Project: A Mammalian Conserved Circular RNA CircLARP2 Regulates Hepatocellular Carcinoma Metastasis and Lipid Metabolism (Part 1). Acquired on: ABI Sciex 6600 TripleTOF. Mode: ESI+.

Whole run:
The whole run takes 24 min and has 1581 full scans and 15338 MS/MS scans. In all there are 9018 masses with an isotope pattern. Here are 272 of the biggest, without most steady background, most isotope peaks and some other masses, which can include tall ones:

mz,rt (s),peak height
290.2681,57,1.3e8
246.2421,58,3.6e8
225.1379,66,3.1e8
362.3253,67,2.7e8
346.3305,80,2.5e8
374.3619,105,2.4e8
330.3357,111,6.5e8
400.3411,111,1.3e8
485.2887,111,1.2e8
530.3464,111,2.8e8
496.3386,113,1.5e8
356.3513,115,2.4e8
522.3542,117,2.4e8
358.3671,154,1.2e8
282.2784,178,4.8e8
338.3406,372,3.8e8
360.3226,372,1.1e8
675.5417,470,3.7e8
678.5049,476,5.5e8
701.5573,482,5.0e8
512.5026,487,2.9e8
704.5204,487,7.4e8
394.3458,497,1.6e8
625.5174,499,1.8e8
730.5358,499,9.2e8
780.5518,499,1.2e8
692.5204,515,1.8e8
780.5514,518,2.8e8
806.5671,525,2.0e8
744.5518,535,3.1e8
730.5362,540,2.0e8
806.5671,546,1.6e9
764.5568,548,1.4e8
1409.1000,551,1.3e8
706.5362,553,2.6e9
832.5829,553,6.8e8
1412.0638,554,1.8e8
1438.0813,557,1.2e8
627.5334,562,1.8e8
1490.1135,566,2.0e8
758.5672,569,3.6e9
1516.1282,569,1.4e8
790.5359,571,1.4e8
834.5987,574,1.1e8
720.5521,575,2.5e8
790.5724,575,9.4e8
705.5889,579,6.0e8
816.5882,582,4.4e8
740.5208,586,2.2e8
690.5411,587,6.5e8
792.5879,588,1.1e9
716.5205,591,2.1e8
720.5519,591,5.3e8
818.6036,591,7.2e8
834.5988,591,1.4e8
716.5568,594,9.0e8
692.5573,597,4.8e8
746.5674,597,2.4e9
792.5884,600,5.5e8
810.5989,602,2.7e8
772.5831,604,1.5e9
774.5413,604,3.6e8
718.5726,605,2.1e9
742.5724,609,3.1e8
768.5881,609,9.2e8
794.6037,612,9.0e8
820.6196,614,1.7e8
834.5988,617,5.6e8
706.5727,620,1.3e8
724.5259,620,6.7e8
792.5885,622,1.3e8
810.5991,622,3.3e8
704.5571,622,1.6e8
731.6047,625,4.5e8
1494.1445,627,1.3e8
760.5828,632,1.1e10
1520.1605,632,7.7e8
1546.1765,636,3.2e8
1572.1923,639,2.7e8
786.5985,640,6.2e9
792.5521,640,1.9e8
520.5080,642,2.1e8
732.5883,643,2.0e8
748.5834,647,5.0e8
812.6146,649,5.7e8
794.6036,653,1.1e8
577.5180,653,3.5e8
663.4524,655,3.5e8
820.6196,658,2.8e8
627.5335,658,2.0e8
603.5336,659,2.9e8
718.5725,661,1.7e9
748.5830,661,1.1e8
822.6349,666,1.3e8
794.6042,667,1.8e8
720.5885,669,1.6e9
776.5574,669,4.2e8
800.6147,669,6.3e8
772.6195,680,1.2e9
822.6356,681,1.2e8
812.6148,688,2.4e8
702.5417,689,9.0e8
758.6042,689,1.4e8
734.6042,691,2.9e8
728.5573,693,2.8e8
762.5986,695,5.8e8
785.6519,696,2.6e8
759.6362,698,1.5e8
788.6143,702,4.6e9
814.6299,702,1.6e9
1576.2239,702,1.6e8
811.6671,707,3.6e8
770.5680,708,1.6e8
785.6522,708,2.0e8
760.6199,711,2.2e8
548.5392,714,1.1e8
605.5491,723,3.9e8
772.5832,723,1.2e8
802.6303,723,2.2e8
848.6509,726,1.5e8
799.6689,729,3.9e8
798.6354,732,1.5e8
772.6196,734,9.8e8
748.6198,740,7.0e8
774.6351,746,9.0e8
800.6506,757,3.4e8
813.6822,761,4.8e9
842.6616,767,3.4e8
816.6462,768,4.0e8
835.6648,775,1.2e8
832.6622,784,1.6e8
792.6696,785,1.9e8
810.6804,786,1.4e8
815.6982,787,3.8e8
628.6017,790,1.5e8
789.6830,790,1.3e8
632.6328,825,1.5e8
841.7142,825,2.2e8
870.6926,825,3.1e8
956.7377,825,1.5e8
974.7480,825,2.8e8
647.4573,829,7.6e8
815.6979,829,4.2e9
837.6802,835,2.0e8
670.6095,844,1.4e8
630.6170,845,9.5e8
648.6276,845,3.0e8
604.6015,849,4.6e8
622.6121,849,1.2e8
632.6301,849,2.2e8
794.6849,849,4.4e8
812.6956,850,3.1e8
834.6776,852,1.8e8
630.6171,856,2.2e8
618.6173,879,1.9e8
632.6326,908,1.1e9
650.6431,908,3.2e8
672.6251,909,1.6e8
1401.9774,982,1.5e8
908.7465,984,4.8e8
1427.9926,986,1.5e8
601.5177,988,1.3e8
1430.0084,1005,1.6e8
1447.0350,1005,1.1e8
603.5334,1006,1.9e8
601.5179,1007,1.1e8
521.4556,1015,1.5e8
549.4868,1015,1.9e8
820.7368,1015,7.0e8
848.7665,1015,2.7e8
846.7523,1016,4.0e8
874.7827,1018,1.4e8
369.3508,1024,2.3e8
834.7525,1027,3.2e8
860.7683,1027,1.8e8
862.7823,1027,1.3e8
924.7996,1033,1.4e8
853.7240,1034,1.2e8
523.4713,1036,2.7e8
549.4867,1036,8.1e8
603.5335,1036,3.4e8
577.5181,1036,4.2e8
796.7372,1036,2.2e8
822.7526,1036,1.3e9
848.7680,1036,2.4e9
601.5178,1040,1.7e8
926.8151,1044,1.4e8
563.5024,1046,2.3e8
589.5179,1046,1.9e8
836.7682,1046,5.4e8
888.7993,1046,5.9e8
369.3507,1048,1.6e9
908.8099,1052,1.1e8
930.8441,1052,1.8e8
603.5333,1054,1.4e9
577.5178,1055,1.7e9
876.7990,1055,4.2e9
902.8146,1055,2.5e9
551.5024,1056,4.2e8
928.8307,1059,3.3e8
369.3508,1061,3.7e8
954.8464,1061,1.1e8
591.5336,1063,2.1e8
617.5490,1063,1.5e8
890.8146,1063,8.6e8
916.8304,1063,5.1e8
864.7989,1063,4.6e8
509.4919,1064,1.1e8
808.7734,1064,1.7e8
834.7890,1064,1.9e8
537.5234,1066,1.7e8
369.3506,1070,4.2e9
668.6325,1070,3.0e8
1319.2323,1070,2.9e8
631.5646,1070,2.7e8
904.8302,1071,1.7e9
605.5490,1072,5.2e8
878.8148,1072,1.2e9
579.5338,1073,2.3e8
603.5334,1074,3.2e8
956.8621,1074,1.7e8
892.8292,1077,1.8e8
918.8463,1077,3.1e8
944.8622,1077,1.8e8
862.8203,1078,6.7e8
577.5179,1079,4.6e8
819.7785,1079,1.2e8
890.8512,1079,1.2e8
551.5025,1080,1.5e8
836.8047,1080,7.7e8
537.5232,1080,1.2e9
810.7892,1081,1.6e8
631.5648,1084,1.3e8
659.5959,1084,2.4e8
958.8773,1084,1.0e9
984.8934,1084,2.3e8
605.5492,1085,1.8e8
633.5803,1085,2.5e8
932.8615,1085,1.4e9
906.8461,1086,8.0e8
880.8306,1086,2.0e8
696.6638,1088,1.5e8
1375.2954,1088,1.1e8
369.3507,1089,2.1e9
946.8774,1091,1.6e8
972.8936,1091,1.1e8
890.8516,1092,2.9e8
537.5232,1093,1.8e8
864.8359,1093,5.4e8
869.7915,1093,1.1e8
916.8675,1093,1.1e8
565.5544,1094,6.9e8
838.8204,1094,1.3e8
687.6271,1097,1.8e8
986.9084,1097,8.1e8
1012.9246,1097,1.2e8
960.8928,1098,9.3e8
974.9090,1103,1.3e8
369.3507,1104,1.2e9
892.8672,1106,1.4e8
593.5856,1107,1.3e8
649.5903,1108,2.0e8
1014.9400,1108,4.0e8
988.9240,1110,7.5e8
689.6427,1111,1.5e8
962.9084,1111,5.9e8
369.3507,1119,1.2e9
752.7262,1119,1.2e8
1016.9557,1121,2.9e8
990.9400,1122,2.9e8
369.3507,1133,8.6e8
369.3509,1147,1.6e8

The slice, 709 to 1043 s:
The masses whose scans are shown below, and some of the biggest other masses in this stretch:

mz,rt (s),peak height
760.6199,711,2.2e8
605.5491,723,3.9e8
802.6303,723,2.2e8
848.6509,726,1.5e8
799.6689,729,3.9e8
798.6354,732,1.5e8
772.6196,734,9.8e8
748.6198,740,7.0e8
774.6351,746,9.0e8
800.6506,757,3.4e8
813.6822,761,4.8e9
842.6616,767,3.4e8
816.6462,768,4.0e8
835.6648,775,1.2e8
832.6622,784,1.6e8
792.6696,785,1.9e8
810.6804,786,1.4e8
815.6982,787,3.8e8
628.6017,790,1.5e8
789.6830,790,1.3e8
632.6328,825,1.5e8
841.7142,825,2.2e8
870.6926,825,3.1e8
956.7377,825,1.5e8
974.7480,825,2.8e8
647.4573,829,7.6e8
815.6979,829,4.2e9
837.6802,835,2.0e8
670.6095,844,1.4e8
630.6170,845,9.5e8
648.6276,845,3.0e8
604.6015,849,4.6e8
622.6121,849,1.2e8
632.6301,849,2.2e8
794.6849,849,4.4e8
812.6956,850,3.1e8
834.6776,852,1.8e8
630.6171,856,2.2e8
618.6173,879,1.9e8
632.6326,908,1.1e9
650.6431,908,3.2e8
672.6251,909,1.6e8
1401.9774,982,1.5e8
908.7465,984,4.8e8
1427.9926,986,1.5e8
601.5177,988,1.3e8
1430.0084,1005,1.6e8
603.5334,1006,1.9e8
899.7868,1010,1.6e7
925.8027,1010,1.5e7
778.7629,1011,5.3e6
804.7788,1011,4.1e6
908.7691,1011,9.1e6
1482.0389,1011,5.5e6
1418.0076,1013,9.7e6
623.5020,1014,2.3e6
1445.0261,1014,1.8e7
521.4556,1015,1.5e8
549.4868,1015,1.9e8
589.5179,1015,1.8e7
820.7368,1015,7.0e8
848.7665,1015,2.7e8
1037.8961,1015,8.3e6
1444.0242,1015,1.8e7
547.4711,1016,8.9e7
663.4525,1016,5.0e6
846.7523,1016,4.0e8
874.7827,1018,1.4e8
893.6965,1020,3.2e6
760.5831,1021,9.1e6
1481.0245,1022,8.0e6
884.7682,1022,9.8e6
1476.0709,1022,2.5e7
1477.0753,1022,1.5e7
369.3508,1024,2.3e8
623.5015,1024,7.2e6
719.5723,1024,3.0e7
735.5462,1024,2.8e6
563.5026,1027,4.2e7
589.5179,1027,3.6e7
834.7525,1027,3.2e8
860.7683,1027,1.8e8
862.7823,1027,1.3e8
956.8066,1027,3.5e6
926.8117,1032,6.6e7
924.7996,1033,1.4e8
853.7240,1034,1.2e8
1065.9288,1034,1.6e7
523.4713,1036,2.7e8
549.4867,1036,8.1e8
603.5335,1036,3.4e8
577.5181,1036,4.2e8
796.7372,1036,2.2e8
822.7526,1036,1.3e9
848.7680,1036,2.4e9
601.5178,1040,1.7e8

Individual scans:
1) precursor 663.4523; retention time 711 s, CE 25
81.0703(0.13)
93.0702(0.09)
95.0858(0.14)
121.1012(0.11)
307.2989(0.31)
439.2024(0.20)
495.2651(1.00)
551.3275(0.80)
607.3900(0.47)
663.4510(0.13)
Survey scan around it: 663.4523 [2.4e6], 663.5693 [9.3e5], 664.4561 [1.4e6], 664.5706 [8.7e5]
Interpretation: [M+H]+ of C42H63O4P; probably Tris(2,4-di-tert-butylphenyl)phosphate, CC(C)(C)c1ccc(OP(=O)(Oc2ccc(C(C)(C)C)cc2C(C)(C)C)Oc2ccc(C(C)(C)C)cc2C(C)(C)C)c(C(C)(C)C)c1 or a near isomer.
Possible structures for C42H63O4P [M+H]+ (probability): Tris(2,4-di-tert-butylphenyl)phosphate, CC(C)(C)c1ccc(OP(=O)(Oc2ccc(C(C)(C)C)cc2C(C)(C)C)Oc2ccc(C(C)(C)C)cc2C(C)(C)C)c(C(C)(C)C)c1 (0.47); tris(3,5-ditert-butylphenyl) phosphate, CC(C)(C)c1cc(OP(=O)(Oc2cc(C(C)(C)C)cc(C(C)(C)C)c2)Oc2cc(C(C)(C)C)cc(C(C)(C)C)c2)cc(C(C)(C)C)c1 (0.04); other (0.49)
Annotated peaks: m/z 81.0703 C6H9+; m/z 93.0702 C7H9+; m/z 95.0858 C7H11+; m/z 121.1012 C9H13+; m/z 307.2989 C21H39O+; m/z 439.2024 C26H32O4P+; m/z 495.2651 C30H40O4P+; m/z 551.3275 C34H48O4P+; m/z 607.3900 C38H56O4P+ (loss of C4H8); m/z 663.4510 C42H64O4P+ precursor

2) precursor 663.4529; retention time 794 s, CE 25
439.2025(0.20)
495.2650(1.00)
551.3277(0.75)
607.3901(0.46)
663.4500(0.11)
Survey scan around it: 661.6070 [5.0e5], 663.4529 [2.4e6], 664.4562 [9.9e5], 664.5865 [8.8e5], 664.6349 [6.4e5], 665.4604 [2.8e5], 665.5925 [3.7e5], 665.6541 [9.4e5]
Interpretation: Level 2: Tris(2,4-di-tert-butylphenyl)phosphate | C42H63O4P | [M+H]+ | c1(OP(=O)(Oc2ccc(C(C)(C)C)cc2C(C)(C)C)Oc2ccc(C(C)(C)C)cc2C(C)(C)C)ccc(C(C)(C)C)cc1C(C)(C)C No standard was run, so an isomer is possible. Compound class: Organic acids and derivatives / Organic phosphoric acids and derivatives.
Annotated peaks: m/z 439.2025 C26H32O4P+; m/z 495.2650 C30H40O4P+; m/z 551.3277 C34H48O4P+; m/z 607.3901 C38H56O4P+ (loss of C4H8); m/z 663.4500 C42H64O4P+ precursor

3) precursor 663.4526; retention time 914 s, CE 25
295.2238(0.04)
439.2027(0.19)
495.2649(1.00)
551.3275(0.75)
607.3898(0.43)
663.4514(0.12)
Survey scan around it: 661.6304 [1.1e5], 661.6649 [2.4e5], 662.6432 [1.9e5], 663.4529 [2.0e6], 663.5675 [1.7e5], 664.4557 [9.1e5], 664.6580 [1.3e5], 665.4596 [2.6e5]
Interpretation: Putatively Tris(2,4-di-tert-butylphenyl)phosphate (C42H63O4P, [M+H]+): C(C)(C)(C)c1ccc(OP(=O)(Oc2ccc(C(C)(C)C)cc2C(C)(C)C)Oc2ccc(C(C)(C)C)cc2C(C)(C)C)c(C(C)(C)C)c1 Stereochemistry is not determined. Compound class: Organic phosphoric acids and derivatives.
Annotated peaks: m/z 439.2027 C26H32O4P+; m/z 495.2649 C30H40O4P+; m/z 551.3275 C34H48O4P+; m/z 607.3898 C38H56O4P+ (loss of C4H8); m/z 663.4514 C42H64O4P+ precursor

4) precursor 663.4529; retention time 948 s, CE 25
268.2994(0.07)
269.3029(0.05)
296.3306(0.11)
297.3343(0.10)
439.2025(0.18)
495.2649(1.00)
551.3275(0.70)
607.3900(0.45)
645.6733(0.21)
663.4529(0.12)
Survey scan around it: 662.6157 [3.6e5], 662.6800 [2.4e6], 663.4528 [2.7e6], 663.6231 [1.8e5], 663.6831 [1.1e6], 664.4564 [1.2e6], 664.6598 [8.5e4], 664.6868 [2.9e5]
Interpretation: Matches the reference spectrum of Tris(2,4-di-tert-butylphenyl)phosphate. Formula C42H63O4P, ion [M+H]+, structure CC(C)(C)c1ccc(OP(=O)(Oc2ccc(C(C)(C)C)cc2C(C)(C)C)Oc2ccc(C(C)(C)C)cc2C(C)(C)C)c(C(C)(C)C)c1. Belongs to Organic phosphoric acids and derivatives.
Annotated peaks: m/z 439.2025 C26H32O4P+; m/z 495.2649 C30H40O4P+; m/z 551.3275 C34H48O4P+; m/z 607.3900 C38H56O4P+ (loss of C4H8); m/z 663.4529 C42H64O4P+ precursor

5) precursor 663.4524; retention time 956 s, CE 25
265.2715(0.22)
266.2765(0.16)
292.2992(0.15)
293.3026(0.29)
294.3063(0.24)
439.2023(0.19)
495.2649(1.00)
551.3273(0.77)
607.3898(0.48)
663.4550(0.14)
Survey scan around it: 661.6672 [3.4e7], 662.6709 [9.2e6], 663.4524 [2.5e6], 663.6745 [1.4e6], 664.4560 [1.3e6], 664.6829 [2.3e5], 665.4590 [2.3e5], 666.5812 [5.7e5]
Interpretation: Ion formula probably C42H64O4P+. This spectrum alone may not be enough to confirm it.
Possible structures for C42H63O4P [M+H]+ (probability): Tris(2,4-di-tert-butylphenyl)phosphate, CC(C)(C)c1ccc(OP(=O)(Oc2ccc(C(C)(C)C)cc2C(C)(C)C)Oc2ccc(C(C)(C)C)cc2C(C)(C)C)c(C(C)(C)C)c1 (0.36); tris(3,5-ditert-butylphenyl) phosphate, CC(C)(C)c1cc(OP(=O)(Oc2cc(C(C)(C)C)cc(C(C)(C)C)c2)Oc2cc(C(C)(C)C)cc(C(C)(C)C)c2)cc(C(C)(C)C)c1 (0.08); other (0.56)
Annotated peaks: m/z 439.2023 C26H32O4P+; m/z 495.2649 C30H40O4P+; m/z 551.3273 C34H48O4P+; m/z 607.3898 C38H56O4P+ (loss of C4H8); m/z 663.4550 C42H64O4P+ precursor

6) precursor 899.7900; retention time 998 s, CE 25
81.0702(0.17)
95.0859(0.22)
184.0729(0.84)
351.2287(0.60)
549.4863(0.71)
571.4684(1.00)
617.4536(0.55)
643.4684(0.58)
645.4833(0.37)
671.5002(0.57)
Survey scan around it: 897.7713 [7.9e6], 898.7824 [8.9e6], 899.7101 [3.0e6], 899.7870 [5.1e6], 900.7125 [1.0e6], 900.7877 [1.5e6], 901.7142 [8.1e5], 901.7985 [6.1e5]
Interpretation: Small ions: 95.0859 C7H11+, 81.0702 C6H9+.

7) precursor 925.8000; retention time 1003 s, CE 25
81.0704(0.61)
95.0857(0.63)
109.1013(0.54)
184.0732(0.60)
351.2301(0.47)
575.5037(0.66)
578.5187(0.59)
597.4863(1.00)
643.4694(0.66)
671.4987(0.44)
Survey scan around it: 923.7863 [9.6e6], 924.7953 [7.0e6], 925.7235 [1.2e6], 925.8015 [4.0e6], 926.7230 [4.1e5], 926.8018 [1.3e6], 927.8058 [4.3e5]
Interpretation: Small ions: 109.1013 C8H13+, 95.0857 C7H11+, 81.0704 C6H9+.

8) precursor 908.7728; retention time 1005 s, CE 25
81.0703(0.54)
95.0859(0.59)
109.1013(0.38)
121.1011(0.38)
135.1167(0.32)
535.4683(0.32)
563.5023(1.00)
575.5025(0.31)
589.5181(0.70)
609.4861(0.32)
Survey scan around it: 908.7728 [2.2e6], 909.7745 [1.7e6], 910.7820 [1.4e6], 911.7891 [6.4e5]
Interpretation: Ion formula probably C58H102NO6+.
Annotated peaks: m/z 81.0703 C6H9+; m/z 95.0859 C7H11+; m/z 109.1013 C8H13+; m/z 121.1011 C9H13+; m/z 135.1167 C10H15+; m/z 563.5023 C36H67O4+; m/z 575.5025 C37H67O4+; m/z 589.5181 C38H69O4+

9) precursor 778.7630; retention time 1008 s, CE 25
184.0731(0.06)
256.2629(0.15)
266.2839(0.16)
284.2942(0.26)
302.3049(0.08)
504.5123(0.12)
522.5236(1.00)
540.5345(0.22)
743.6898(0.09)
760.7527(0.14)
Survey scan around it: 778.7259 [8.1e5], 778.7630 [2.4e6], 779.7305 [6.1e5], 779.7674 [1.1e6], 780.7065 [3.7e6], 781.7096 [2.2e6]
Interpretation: C50H100NO4+; most likely C50H99NO4 as [M+H]+. No structure assigned. Likely class: Fatty Acyls.
Possible structures for C50H99NO4 [M+H]+ (probability): CCCCCCCCCCCCCCCC(=O)NC(COC(=O)CCCCCCCCCCCCCCC)C(O)CCCCCCCCCCCCCCC (in silico) (0.20); other (0.80)
Annotated peaks: m/z 256.2629 C16H34NO+; m/z 266.2839 C18H36N+; m/z 284.2942 C18H38NO+; m/z 302.3049 C18H40NO2+; m/z 522.5236 C34H68NO2+; m/z 540.5345 C34H70NO3+; m/z 760.7527 C50H98NO3+ (loss of H2O)

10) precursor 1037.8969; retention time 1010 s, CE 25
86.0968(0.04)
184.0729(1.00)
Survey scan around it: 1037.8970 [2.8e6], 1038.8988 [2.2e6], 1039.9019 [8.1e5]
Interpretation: [M+H]+ of C62H121N2O7P; a weak lead is CCCCCCCCC=CCCCCCCCCCCCC(=O)NC(COP(=O)([O-])OCC[N+](C)(C)C)C(C=CCCCCCCCCCCCC)OC(=O)CCCCCCCCCCCCCCCCC or something close to it. Likely class: Sphingolipids.
Annotated peaks: m/z 86.0968 C5H12N+; m/z 184.0729 C5H15NO4P+

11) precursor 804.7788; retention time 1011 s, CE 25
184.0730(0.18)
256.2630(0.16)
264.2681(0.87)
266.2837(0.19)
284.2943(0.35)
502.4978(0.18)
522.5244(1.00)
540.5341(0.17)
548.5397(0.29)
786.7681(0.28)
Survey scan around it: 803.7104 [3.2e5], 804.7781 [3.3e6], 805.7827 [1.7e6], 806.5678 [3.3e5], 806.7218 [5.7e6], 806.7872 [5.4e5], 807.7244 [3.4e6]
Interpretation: Ion formula probably C52H102NO4+.
Possible structures for C52H101NO4 [M+H]+ (probability): CCCCCCCCCCCCCC=CC(O)C(COC(=O)CCCCCCCCCCCCCCCCC)NC(=O)CCCCCCCCCCCCCCC (0.21); CCCCCCCCCCCCCC=CC(O)C(COC(=O)CCCCCCCCCCCCCCC)NC(=O)CCCCCCCCCCCCCCCCC (0.14); other (0.65)
Annotated peaks: m/z 256.2630 C16H34NO+; m/z 264.2681 C18H34N+; m/z 266.2837 C18H36N+; m/z 284.2943 C18H38NO+; m/z 502.4978 C34H64NO+; m/z 522.5244 C34H68NO2+; m/z 540.5341 C34H70NO3+; m/z 548.5397 C36H70NO2+; m/z 786.7681 C52H100NO3+ (loss of H2O)

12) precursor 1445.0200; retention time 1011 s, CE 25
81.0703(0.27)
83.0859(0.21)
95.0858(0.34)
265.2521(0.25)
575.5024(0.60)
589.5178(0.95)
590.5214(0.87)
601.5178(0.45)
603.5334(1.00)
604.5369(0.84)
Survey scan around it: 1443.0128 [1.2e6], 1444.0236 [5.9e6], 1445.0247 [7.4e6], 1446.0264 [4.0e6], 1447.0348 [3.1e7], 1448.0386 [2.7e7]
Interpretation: Ion formula probably C79H148NO17P2+. This ion alone may not settle the call. Some main peaks are unassigned, so the spectrum may be mixed.

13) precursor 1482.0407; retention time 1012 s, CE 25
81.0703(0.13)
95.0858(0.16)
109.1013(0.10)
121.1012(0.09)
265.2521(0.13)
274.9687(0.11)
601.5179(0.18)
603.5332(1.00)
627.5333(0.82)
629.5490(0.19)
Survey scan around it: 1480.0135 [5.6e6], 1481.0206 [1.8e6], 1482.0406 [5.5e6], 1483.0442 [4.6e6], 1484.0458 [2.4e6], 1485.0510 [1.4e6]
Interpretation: Small ions: 121.1012 C9H13+, 109.1013 C8H13+, 95.0858 C7H11+, 81.0703 C6H9+.

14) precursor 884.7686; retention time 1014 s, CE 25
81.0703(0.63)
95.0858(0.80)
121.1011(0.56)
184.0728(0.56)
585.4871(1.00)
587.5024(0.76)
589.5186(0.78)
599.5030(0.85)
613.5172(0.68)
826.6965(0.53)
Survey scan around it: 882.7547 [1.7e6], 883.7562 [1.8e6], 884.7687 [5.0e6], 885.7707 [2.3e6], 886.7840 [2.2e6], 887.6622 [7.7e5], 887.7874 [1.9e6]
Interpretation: [M+NH4]+ of TG 53:5, C56H98O6 (rule-based lipid annotation). Only the total of carbons and double bonds is known.
Annotated peaks: m/z 81.0703 C6H9+; m/z 95.0858 C7H11+; m/z 121.1011 C9H13+; m/z 585.4871 C38H65O4+; m/z 587.5024 C38H67O4+; m/z 589.5186 C38H69O4+; m/z 599.5030 C39H67O4+

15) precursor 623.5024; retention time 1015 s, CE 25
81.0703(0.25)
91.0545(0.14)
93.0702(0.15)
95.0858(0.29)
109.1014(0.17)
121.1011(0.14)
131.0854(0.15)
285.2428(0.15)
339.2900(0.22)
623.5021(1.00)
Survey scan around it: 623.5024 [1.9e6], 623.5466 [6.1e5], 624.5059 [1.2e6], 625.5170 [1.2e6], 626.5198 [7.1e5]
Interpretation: C41H67O4+; most likely C41H68O5 as [M+H-H2O]+. No structure assigned. Likely class: Glycerolipids.
Annotated peaks: m/z 81.0703 C6H9+; m/z 91.0545 C7H7+; m/z 93.0702 C7H9+; m/z 95.0858 C7H11+; m/z 109.1014 C8H13+; m/z 121.1011 C9H13+; m/z 131.0854 C10H11+; m/z 285.2428 C17H33O3+; m/z 339.2900 C21H39O3+; m/z 623.5021 C41H67O4+ precursor

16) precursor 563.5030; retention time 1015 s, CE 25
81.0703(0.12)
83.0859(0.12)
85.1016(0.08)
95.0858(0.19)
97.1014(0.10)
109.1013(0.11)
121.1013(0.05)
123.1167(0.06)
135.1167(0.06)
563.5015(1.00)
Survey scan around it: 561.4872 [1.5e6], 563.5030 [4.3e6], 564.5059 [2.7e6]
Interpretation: Ion formula C36H67O4+; adduct and structure open. Likely class: Glycerolipids.
Annotated peaks: m/z 81.0703 C6H9+; m/z 83.0859 C6H11+; m/z 85.1016 C6H13+; m/z 95.0858 C7H11+; m/z 97.1014 C7H13+; m/z 109.1013 C8H13+; m/z 121.1013 C9H13+; m/z 123.1167 C9H15+; m/z 135.1167 C10H15+; m/z 563.5015 C36H67O4+ precursor

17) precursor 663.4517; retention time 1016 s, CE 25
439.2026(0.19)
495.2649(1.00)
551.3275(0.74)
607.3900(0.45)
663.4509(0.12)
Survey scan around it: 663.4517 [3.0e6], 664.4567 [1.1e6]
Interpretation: Tris(2,4-di-tert-butylphenyl)phosphate, C42H63O4P, [M+H]+, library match (level 2). SMILES CC(C)(C)c1ccc(OP(=O)(Oc2ccc(C(C)(C)C)cc2C(C)(C)C)Oc2ccc(C(C)(C)C)cc2C(C)(C)C)c(C(C)(C)C)c1. Compound class: Organic phosphoric acids and derivatives.
Annotated peaks: m/z 439.2026 C26H32O4P+; m/z 495.2649 C30H40O4P+; m/z 551.3275 C34H48O4P+; m/z 607.3900 C38H56O4P+ (loss of C4H8); m/z 663.4509 C42H64O4P+ precursor

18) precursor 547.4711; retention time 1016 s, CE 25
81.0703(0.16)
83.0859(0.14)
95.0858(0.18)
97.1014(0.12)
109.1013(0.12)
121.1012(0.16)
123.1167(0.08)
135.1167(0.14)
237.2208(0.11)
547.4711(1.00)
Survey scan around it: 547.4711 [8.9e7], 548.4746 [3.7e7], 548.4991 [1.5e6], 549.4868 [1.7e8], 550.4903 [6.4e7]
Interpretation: Ion formula C35H63O4+; adduct and structure open. Likely class: Glycerolipids.
Annotated peaks: m/z 81.0703 C6H9+; m/z 83.0859 C6H11+; m/z 95.0858 C7H11+; m/z 97.1014 C7H13+; m/z 109.1013 C8H13+; m/z 121.1012 C9H13+; m/z 123.1167 C9H15+; m/z 135.1167 C10H15+; m/z 237.2208 C16H29O+; m/z 547.4711 C35H63O4+ precursor

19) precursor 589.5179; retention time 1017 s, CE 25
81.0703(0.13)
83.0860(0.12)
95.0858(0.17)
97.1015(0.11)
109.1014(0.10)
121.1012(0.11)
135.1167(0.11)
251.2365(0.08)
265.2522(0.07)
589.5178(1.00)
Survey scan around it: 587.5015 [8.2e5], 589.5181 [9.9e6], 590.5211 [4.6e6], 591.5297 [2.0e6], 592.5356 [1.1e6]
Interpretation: Ion formula C38H69O4+; adduct and structure open. Likely class: Glycerolipids.
Annotated peaks: m/z 81.0703 C6H9+; m/z 83.0860 C6H11+; m/z 95.0858 C7H11+; m/z 97.1015 C7H13+; m/z 109.1014 C8H13+; m/z 121.1012 C9H13+; m/z 135.1167 C10H15+; m/z 251.2365 C17H31O+; m/z 265.2522 C18H33O+; m/z 589.5178 C38H69O4+ precursor

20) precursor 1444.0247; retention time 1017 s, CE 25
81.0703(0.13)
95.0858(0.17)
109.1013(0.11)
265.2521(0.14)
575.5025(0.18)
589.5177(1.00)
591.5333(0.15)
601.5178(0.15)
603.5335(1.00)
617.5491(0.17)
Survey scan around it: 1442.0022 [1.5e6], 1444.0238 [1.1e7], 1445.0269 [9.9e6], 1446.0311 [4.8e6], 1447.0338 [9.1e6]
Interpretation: Small ions: 109.1013 C8H13+, 95.0858 C7H11+, 81.0703 C6H9+.

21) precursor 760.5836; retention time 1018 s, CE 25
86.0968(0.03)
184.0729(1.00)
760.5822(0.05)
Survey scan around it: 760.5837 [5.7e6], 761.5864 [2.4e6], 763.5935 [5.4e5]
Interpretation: C42H83NO8P+; most likely C42H82NO8P as [M+H]+. No structure assigned. Likely class: Glycerophospholipids.
Annotated peaks: m/z 184.0729 C5H15NO4P+; m/z 760.5822 C42H83NO8P+ precursor

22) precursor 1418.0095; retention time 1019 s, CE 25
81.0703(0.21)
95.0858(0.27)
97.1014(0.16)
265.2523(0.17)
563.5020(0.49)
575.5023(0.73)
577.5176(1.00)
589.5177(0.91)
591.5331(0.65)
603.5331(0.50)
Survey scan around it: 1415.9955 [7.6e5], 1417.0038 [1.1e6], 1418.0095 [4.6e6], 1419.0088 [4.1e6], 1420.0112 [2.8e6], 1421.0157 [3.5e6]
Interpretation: Small ions: 97.1014 C7H13+, 95.0858 C7H11+, 81.0703 C6H9+.

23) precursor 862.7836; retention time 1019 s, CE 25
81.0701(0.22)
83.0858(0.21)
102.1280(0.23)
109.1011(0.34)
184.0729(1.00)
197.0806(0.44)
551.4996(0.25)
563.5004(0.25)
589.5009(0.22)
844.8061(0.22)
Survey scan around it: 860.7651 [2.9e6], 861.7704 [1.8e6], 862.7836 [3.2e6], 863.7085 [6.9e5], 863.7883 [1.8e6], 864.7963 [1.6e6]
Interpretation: Small ions: 109.1011 C8H13+, 102.1280 C6H16N+, 83.0858 C6H11+, 81.0701 C6H9+.

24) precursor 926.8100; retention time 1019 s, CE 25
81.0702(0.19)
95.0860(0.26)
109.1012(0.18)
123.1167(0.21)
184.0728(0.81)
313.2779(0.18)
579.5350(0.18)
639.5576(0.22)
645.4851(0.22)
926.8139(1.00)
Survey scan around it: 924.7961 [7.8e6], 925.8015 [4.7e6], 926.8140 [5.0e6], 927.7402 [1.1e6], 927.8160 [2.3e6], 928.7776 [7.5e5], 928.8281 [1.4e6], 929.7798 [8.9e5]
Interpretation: Small ions: 123.1167 C9H15+, 109.1012 C8H13+, 95.0860 C7H11+, 81.0702 C6H9+.

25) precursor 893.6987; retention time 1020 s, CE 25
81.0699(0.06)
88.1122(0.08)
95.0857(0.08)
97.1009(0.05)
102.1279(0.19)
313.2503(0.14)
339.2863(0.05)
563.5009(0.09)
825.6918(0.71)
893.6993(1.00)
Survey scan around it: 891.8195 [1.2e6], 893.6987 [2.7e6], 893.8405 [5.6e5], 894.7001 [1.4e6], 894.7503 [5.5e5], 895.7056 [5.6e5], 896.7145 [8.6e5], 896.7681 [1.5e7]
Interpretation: Small ions: 102.1279 C6H16N+, 97.1009 C7H13+, 95.0857 C7H11+, 88.1122 C5H14N+, 81.0699 C6H9+.

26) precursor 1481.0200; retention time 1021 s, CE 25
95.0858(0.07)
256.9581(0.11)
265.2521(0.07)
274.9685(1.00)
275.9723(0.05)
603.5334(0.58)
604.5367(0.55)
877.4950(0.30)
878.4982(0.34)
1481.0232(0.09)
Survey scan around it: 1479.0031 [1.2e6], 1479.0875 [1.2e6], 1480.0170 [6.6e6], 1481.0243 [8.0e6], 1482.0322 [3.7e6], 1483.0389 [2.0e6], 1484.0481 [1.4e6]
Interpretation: Ion formula probably C81H150NaO17P2+. What was isolated is the M+1 isotope of that ion.

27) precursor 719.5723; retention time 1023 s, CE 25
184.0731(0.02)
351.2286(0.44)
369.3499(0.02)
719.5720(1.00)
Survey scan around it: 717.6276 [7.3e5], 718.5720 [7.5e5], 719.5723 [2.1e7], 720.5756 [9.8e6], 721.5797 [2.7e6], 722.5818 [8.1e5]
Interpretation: Probably CE 22:6, C49H76O2, as [M+Na]+.
Annotated peaks: m/z 351.2286 C22H32NaO2+; m/z 719.5720 C49H76NaO2+ precursor

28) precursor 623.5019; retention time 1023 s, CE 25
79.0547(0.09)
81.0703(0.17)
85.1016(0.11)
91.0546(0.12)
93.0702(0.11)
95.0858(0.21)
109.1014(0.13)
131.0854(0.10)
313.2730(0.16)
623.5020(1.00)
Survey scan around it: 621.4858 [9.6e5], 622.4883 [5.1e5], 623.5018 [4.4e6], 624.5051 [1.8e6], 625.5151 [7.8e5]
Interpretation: Ion formula probably C41H67O4+.
Annotated peaks: m/z 79.0547 C6H7+; m/z 81.0703 C6H9+; m/z 85.1016 C6H13+; m/z 91.0546 C7H7+; m/z 93.0702 C7H9+; m/z 95.0858 C7H11+; m/z 109.1014 C8H13+; m/z 131.0854 C10H11+; m/z 313.2730 C19H37O3+; m/z 623.5020 C41H67O4+ precursor

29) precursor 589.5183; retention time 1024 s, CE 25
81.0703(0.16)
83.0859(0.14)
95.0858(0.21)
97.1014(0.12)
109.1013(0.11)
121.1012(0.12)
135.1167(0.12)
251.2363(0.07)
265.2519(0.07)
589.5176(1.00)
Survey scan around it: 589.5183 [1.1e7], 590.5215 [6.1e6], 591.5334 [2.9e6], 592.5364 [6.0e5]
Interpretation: Ion formula probably C38H69O4+.
Annotated peaks: m/z 81.0703 C6H9+; m/z 83.0859 C6H11+; m/z 95.0858 C7H11+; m/z 97.1014 C7H13+; m/z 109.1013 C8H13+; m/z 121.1012 C9H13+; m/z 135.1167 C10H15+; m/z 251.2363 C17H31O+; m/z 265.2519 C18H33O+; m/z 589.5176 C38H69O4+ precursor

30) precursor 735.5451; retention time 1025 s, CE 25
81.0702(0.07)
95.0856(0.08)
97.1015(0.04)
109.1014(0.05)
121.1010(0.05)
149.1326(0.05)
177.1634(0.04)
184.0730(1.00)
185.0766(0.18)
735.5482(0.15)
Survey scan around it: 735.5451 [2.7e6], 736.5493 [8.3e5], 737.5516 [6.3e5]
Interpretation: Comes out with scan 27, and the two masses fit one molecule, C49H76O2, as [M+Na]+ there and [M+K]+ here. From this scan alone: Small ions: 121.1010 C9H13+, 109.1014 C8H13+, 95.0856 C7H11+, 81.0702 C6H9+.

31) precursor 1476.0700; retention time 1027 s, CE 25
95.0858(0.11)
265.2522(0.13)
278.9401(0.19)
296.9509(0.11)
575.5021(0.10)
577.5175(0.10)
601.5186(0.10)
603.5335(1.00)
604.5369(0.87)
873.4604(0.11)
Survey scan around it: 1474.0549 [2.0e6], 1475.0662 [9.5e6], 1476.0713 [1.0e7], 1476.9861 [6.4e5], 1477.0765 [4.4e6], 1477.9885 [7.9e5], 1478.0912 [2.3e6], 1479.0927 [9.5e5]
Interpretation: Ion formula probably C81H154NO17P2+. What was isolated is the M+1 isotope of that ion.

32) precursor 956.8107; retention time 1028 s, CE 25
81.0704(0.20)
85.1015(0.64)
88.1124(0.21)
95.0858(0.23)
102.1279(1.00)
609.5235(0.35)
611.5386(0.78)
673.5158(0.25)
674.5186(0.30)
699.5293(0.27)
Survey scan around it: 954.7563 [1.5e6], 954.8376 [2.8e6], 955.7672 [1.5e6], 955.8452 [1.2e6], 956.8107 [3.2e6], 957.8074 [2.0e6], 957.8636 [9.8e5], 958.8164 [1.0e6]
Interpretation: Small ions: 102.1279 C6H16N+, 95.0858 C7H11+, 88.1124 C5H14N+, 85.1015 C6H13+, 81.0704 C6H9+.

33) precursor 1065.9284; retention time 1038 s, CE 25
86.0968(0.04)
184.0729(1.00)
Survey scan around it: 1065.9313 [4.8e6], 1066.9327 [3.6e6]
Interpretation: [M+H]+ of C64H125N2O7P; a weak lead is CCCCCCCCC=CCCCCCCCCCCCCCC(=O)NC(COP(=O)(O)OCC[N+](C)(C)C)C(C=CCCCCCCCCCCCC)OC(=O)CCCCCCCCCCCCCCCCC or something close to it.
Annotated peaks: m/z 86.0968 C5H12N+; m/z 184.0729 C5H15NO4P+

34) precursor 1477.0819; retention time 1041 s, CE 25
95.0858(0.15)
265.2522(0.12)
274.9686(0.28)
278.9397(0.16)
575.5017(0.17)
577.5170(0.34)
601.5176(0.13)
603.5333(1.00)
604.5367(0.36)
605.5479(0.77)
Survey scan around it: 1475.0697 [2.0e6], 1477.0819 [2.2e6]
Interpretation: Ion formula probably C81H156NO17P2+. Some main peaks are unassigned, so the spectrum may be mixed.

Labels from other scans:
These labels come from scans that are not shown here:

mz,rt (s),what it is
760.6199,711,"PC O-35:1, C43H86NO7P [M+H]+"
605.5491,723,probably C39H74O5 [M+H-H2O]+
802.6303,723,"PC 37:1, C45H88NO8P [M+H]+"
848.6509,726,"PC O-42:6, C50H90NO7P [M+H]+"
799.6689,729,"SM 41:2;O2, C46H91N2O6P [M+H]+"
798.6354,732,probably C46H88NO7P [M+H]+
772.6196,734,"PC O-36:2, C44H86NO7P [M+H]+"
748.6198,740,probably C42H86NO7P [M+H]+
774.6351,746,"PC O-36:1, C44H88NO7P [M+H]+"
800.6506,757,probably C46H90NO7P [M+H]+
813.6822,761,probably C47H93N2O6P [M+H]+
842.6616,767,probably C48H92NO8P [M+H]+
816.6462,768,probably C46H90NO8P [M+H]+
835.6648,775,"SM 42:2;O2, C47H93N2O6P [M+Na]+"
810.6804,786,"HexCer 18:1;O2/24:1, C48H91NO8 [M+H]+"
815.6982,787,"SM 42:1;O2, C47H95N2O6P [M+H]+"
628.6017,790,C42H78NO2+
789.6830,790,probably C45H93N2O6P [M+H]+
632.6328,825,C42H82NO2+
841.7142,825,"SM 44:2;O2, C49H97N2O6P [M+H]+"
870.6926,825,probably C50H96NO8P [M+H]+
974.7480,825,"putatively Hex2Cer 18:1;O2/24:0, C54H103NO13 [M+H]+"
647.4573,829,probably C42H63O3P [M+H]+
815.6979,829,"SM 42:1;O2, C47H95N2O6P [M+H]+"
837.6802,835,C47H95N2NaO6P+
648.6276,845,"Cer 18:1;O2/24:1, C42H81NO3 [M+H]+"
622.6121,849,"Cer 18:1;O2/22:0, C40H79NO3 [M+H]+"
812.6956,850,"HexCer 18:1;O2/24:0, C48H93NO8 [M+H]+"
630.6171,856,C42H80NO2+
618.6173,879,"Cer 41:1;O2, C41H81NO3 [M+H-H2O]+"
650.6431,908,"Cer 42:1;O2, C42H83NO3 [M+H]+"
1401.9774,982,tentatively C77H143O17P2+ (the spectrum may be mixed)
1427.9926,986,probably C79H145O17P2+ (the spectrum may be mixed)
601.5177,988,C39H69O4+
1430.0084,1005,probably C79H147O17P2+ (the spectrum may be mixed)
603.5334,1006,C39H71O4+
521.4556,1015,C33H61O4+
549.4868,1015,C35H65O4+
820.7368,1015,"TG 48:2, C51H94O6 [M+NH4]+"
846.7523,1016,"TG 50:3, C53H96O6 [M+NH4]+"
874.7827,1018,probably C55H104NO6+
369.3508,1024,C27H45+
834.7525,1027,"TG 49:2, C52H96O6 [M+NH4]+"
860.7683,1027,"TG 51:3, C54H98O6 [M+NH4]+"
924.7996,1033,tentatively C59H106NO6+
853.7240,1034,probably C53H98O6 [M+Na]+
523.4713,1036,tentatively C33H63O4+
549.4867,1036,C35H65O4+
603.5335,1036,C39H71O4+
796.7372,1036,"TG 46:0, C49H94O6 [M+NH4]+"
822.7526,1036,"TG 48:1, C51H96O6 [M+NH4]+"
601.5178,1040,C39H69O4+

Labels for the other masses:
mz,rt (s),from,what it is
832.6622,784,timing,probably [M+Na]+ of the molecule that gives 810.6804 (HexCer 18:1;O2/24:1)
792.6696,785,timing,probably [M+H-H2O]+ of the molecule that gives 810.6804 (HexCer 18:1;O2/24:1)
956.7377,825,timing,probably [M+H-H2O]+ of the molecule that gives 974.7480 (putatively Hex2Cer 18:1;O2/24:0)
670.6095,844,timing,probably [M+Na]+ of the molecule that gives 648.6276 (Cer 18:1;O2/24:1)
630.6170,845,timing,probably [M+H-H2O]+ of the molecule that gives 648.6276 (Cer 18:1;O2/24:1)
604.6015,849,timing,probably [M+H-H2O]+ of the molecule that gives 622.6121 (Cer 18:1;O2/22:0)
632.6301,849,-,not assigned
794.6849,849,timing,probably [M+H-H2O]+ of the molecule that gives 812.6956 (HexCer 18:1;O2/24:0)
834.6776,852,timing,probably [M+Na]+ of the molecule that gives 812.6956 (HexCer 18:1;O2/24:0)
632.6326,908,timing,probably [M+H-H2O]+ of the molecule that gives 650.6431 (Cer 42:1;O2)
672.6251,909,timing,probably [M+Na]+ of the molecule that gives 650.6431 (Cer 42:1;O2)
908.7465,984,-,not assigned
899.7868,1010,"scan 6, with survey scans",probably an isotope peak of 898.7820
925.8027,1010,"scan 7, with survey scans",probably an isotope peak of 924.7976
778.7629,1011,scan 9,probably C50H99NO4 [M+H]+
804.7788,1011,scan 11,tentatively C52H102NO4+
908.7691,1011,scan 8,tentatively C58H102NO6+
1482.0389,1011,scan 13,not assigned
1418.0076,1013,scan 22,not assigned
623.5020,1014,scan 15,probably C41H68O5 [M+H-H2O]+
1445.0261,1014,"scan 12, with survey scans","probably an isotope peak of 1444.0242, and not the ion that its scan alone suggests"
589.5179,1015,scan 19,C38H69O4+
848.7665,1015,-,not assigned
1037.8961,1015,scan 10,"tentatively CCCCCCCCC=CCCCCCCCCCCCC(=O)NC(COP(=O)([O-])OCC[N+](C)(C)C)C(C=CCCCCCCCCCCCC)OC(=O)CCCCCCCCCCCCCCCCC or an isomer, C62H121N2O7P [M+H]+"
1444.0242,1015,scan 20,not assigned
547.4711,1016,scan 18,C35H63O4+
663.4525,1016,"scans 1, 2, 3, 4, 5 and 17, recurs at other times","likely Tris(2,4-di-tert-butylphenyl)phosphate or an isomer, C42H63O4P [M+H]+, usually a lab contaminant (perhaps background, or a peak's tail)"
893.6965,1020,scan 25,not assigned
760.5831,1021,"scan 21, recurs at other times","probably C42H82NO8P [M+H]+ (perhaps background, or a peak's tail)"
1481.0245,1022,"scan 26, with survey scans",probably an isotope peak of 1480.0198
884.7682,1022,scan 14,"TG 53:5, C56H98O6 [M+NH4]+"
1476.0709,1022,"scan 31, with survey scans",probably an isotope peak of 1475.0664
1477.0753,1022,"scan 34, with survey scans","probably an isotope peak of 1475.0664, and not the ion that its scan alone suggests"
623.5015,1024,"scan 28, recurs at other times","tentatively C41H67O4+ (perhaps background, or a peak's tail)"
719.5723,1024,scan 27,"likely CE 22:6, C49H76O2 [M+Na]+"
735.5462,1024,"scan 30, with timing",probably [M+K]+ of the molecule that gives 719.5723 (likely CE 22:6)
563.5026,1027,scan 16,C36H67O4+
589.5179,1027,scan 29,tentatively C38H69O4+
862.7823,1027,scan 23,not assigned
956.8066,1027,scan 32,not assigned
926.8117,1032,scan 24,not assigned
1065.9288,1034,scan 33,"tentatively CCCCCCCCC=CCCCCCCCCCCCCCC(=O)NC(COP(=O)(O)OCC[N+](C)(C)C)C(C=CCCCCCCCCCCCC)OC(=O)CCCCCCCCCCCCCCCCC or an isomer, C64H125N2O7P [M+H]+"
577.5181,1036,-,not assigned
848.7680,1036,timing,probably [M+NH4]+ of the molecule that gives 853.7240 (C53H98O6)

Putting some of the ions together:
- At 786 s, 3 masses probably come from one molecule, HexCer 18:1;O2/24:1 (C48H91NO8): 810.6804 [M+H]+, 832.6622 [M+Na]+ and 792.6696 [M+H-H2O]+.
- At 825 s, 2 masses probably come from one molecule, putatively Hex2Cer 18:1;O2/24:0 (C54H103NO13): 974.7480 [M+H]+ and 956.7377 [M+H-H2O]+.
- At 845 s, 3 masses probably come from one molecule, Cer 18:1;O2/24:1 (C42H81NO3): 648.6276 [M+H]+, 670.6095 [M+Na]+ and 630.6170 [M+H-H2O]+.
- At 849 s, 2 masses probably come from one molecule, Cer 18:1;O2/22:0 (C40H79NO3): 622.6121 [M+H]+ and 604.6015 [M+H-H2O]+.
- At 850 s, 3 masses probably come from one molecule, HexCer 18:1;O2/24:0 (C48H93NO8): 812.6956 [M+H]+, 834.6776 [M+Na]+ and 794.6849 [M+H-H2O]+.
- At 908 s, 3 masses probably come from one molecule, Cer 42:1;O2 (C42H83NO3): 650.6431 [M+H]+, 672.6251 [M+Na]+ and 632.6326 [M+H-H2O]+.
- At 1024 s, 2 masses probably come from one molecule, likely CE 22:6 (C49H76O2): 719.5723 [M+Na]+ and 735.5462 [M+K]+.
- At 1034 s, 2 masses probably come from one molecule, C53H98O6: 853.7240 [M+Na]+ and 848.7680 [M+NH4]+.